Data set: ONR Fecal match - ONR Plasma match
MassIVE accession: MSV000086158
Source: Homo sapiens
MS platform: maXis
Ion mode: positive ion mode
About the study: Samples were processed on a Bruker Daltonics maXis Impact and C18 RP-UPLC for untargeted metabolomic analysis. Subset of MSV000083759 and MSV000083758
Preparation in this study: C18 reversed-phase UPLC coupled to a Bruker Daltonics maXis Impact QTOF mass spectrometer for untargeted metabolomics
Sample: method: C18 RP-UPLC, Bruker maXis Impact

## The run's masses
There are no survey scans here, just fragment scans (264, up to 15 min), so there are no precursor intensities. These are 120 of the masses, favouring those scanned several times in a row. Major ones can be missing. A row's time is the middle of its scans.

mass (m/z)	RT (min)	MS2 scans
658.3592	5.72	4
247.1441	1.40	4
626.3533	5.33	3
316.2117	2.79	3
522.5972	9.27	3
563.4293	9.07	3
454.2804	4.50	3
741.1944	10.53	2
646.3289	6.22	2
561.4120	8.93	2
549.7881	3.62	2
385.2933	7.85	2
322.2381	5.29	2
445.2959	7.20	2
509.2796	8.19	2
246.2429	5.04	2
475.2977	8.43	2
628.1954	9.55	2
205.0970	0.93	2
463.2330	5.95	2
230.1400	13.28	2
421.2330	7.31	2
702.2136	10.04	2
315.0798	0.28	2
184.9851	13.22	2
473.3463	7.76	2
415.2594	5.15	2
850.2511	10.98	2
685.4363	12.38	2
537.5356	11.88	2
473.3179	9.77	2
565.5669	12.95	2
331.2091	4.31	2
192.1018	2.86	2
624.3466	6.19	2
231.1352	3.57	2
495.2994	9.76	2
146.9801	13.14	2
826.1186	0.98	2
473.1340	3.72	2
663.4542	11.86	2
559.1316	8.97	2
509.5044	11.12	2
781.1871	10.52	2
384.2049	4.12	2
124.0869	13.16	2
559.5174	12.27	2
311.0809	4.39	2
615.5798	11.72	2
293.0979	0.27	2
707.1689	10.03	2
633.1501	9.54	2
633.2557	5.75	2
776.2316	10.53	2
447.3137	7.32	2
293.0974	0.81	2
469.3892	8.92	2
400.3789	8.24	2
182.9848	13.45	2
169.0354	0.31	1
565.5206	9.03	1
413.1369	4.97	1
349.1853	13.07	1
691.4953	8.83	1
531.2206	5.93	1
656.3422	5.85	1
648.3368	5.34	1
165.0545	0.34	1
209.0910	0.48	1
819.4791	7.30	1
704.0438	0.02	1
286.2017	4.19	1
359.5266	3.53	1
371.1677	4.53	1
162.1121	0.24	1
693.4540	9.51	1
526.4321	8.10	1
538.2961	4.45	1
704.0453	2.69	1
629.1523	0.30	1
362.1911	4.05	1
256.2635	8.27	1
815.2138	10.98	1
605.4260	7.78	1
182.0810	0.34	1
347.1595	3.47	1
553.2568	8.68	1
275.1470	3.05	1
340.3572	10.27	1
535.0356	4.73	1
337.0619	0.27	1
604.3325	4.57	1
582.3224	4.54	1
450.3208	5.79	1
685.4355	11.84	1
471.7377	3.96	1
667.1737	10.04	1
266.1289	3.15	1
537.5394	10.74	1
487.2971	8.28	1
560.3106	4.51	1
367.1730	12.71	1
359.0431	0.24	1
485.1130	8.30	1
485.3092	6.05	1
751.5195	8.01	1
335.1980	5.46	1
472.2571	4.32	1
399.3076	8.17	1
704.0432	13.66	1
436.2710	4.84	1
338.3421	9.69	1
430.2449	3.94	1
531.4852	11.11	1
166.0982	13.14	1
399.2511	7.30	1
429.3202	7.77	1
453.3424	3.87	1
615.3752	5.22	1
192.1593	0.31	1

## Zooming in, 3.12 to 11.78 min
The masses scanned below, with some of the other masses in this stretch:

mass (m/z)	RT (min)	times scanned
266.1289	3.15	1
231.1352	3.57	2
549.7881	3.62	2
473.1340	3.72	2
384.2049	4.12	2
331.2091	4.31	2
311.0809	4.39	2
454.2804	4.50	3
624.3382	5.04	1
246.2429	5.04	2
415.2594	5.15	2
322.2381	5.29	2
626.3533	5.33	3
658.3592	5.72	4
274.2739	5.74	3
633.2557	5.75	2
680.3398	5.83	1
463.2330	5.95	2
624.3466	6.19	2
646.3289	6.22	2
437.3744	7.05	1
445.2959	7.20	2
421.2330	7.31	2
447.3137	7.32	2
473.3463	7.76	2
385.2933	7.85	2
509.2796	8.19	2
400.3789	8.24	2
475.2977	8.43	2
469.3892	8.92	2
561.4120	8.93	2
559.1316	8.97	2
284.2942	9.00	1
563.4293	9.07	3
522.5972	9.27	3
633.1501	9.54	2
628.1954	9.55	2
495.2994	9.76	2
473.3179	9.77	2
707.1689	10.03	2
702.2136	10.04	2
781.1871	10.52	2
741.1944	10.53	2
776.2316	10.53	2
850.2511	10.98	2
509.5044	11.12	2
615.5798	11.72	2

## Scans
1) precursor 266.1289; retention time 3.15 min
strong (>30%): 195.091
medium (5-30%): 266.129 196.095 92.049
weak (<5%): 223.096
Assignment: Fragments: 195.091 C13H11N2+, 92.049 C6H6N+. C16H16N3O+; most likely C16H15N3O as [M+H]+. No structure assigned. Estimated probability 0.86.

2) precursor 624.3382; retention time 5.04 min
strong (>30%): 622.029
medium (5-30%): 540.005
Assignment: Best ion formula, uncertain: C32H50NO11+. The call may need more than this one scan. Much of the strong signal is not assigned to this ion.

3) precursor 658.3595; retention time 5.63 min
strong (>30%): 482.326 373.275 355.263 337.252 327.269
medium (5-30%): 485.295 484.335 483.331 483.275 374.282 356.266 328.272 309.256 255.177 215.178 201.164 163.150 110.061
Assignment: Peaks explained: 482.326 C30H44NO4+, 373.275 C24H37O3+, 355.263 C24H35O2+, 337.252 C24H33O+, 327.269 C23H35O+, 309.256 C23H33+. C36H52NO10+; most likely C36H51NO10 as [M+H]+. No structure assigned. Estimated probability 0.75.
Structure candidates for C36H51NO10 [M+H]+, most likely first:
- CC(CCC(=O)Nc1ccc(OC2OC(C(=O)O)C(O)C(O)C2O)cc1)C1CCC2C3CCC4CC(O)CCC4(C)C3CC(=O)C12C (in silico), p=0.17
- none of these, p=0.83

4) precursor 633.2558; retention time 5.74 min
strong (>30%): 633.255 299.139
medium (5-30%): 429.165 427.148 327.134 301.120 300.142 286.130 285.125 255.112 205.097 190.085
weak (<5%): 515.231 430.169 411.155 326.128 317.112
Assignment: Peaks explained: 429.165 C22H25N2O7+, 427.148 C22H23N2O7+, 327.134 C18H19N2O4+, 299.139 C17H19N2O3+, 255.112 C15H15N2O2+, 205.097 C11H13N2O2+. Best ion formula, uncertain: C33H37N4O9+. Estimated probability 0.66.

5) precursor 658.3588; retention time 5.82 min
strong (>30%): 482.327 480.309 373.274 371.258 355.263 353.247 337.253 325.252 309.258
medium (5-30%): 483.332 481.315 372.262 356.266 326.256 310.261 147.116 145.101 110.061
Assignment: Best ion formula, uncertain: C36H52NO10+. A better scan would help confirm this. Estimated probability 0.72.
Structure candidates for C36H51NO10 [M+H]+, most likely first:
- CC(CCC(=O)Nc1ccc(OC2OC(C(=O)O)C(O)C(O)C2O)cc1)C1CCC2C3CCC4CC(O)CCC4(C)C3CC(=O)C12C (in silico), p=0.11
- none of these, p=0.89

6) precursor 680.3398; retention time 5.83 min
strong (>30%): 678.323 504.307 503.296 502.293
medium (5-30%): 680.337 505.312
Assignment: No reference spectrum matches. Tentative formulas, best first: C36H51NNaO10+, score 0.42. Neutral losses: C6H8O6 to 504.307.

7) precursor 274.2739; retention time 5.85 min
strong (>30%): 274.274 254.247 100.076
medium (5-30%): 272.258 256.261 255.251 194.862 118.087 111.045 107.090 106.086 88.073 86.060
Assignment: Assigned ions: 106.086 C4H12NO2+, 100.076 C5H10NO+, 86.060 C4H8NO+. The ion is C16H36NO2+.

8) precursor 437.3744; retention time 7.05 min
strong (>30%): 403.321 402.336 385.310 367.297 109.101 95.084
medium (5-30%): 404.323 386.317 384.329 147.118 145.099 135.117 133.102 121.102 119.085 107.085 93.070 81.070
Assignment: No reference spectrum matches. Tentative formulas, best first: C26H49N2O3+, score 0.45. Fragments with one fitting formula: 135.117 C10H15+, 133.102 C10H13+, 119.085 C9H11+, 109.101 C8H13+, 81.070 C6H9+.

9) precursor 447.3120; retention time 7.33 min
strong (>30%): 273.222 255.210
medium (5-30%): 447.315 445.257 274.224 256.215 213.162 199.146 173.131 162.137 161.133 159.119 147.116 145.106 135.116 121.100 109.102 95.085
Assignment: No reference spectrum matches. No formula scored well. Fragments with one fitting formula: 147.116 C11H15+, 109.102 C8H13+, 95.085 C7H11+.

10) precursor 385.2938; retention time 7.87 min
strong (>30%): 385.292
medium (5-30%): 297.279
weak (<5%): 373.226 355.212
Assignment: Best ion formula, uncertain: C22H41O5+. Estimated probability 0.51.
Structure candidates for C22H42O6 [M+H-H2O]+, most likely first:
- Span 40, CCCCCCCCCCCCCCCC(=O)OCC(O)C1OCC(O)C1O, p=0.29
- none of these, p=0.71

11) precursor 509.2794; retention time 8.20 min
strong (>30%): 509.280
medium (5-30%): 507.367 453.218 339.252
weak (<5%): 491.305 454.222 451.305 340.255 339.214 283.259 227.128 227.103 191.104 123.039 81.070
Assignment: Best ion formula, uncertain: C29H43NaO4P+. Another ion of the same compound would help confirm this.

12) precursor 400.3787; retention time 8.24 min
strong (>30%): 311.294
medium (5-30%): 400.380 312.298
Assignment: Best ion formula, uncertain: C24H50NO3+. Estimated probability 0.86.
Structure candidates for C24H50NO3 [M]+, most likely first:
- 2-hydroxyethyl-dimethyl-(2-octadecanoyloxyethyl)azanium, CCCCCCCCCCCCCCCCCC(=O)OCC[N+](C)(C)CCO, p=0.45
- none of these, p=0.55

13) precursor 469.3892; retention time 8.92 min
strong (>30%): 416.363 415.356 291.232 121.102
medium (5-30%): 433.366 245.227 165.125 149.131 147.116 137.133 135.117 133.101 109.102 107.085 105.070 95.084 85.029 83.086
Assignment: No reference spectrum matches. Tentative formulas, best first: C28H53O5+, score 0.62. Top candidate: [M+H]+ of C28H52O5. Under C28H53O5+: assigned product ions: 415.356 C28H47O2+, 121.102 C9H13+, 85.029 C4H5O2+. Neutral losses: 3 H2O to 415.356.

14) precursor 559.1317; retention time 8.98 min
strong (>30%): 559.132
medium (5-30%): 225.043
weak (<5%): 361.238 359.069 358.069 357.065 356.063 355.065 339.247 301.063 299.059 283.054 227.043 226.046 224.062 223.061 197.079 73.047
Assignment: Reads as siloxane background ion. A better scan would help confirm this. Estimated probability 0.93.

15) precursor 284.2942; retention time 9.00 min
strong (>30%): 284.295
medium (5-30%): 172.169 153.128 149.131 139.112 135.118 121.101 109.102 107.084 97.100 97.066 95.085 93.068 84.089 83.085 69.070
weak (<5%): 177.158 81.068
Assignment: Assigned product ions: 139.112 C9H15O+, 135.118 C10H15+, 121.101 C9H13+, 109.102 C8H13+. C18H38NO+; most likely C18H37NO as [M+H]+. No structure assigned. Estimated probability 0.81.

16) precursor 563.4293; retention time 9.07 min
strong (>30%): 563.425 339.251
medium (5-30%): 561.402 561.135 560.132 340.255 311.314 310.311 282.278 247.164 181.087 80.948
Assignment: Best ion formula, uncertain: C32H60NaO6+. A better scan would help confirm this.

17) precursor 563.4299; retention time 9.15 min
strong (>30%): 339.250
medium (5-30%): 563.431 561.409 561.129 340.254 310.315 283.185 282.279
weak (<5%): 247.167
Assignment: Best ion formula, uncertain: C32H60NaO6+. A better scan would help confirm this. Estimated probability 0.57.

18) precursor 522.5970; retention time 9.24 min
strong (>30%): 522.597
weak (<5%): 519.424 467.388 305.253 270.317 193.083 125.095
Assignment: Best ion formula, uncertain: C36H76N+.

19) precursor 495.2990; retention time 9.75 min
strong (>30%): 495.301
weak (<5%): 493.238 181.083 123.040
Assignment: The ion is C29H45NaO3P+. Another ion of the same compound would help confirm this.

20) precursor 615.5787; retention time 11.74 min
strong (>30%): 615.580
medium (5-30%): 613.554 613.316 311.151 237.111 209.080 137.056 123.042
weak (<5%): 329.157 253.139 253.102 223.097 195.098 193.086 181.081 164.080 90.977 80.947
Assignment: The ion is C38H76N2NaO2+. Another ion of the same compound would help confirm this.

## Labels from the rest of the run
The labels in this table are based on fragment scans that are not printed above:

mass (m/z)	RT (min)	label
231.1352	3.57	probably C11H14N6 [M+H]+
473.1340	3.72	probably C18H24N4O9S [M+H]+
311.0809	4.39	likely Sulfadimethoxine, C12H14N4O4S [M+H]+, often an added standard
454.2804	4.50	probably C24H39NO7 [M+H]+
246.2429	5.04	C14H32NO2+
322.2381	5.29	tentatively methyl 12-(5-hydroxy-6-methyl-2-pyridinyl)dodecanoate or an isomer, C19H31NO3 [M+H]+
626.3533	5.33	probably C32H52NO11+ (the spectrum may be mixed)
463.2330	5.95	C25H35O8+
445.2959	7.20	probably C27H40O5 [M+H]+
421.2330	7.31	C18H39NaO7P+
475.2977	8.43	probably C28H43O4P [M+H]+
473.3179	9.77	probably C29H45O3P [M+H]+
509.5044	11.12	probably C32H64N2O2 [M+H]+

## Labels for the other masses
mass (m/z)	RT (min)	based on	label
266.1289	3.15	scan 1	probably C16H15N3O [M+H]+
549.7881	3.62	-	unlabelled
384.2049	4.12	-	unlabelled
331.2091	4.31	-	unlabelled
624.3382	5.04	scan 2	tentatively C32H50NO11+ (the spectrum may be mixed)
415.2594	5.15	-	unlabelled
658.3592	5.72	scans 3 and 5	probably C36H51NO10 [M+H]+
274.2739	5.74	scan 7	probably C16H36NO2+
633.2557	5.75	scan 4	tentatively C33H37N4O9+
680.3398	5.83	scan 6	unlabelled
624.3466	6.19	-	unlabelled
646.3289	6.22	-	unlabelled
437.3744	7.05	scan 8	unlabelled
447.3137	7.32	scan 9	unlabelled
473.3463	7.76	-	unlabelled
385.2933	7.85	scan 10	tentatively C22H41O5+
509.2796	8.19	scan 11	tentatively C29H43NaO4P+
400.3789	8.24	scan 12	tentatively C24H50NO3+
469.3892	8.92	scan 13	unlabelled
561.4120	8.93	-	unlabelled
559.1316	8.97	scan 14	probably a siloxane background ion
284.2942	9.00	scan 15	probably C18H37NO [M+H]+
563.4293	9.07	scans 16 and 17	tentatively C32H60NaO6+
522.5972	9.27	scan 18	tentatively C36H76N+
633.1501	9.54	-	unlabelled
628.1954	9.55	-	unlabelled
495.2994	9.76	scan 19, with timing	probably [M+Na]+ of the molecule that gives 473.3179 (C29H45O3P)
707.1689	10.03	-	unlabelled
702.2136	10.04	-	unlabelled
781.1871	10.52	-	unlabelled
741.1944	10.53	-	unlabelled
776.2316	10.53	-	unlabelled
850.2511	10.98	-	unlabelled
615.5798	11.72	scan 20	probably C38H76N2NaO2+

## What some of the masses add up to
- At 9.77 min, 2 masses probably come from one molecule, C29H45O3P: 473.3179 [M+H]+ and 495.2994 [M+Na]+.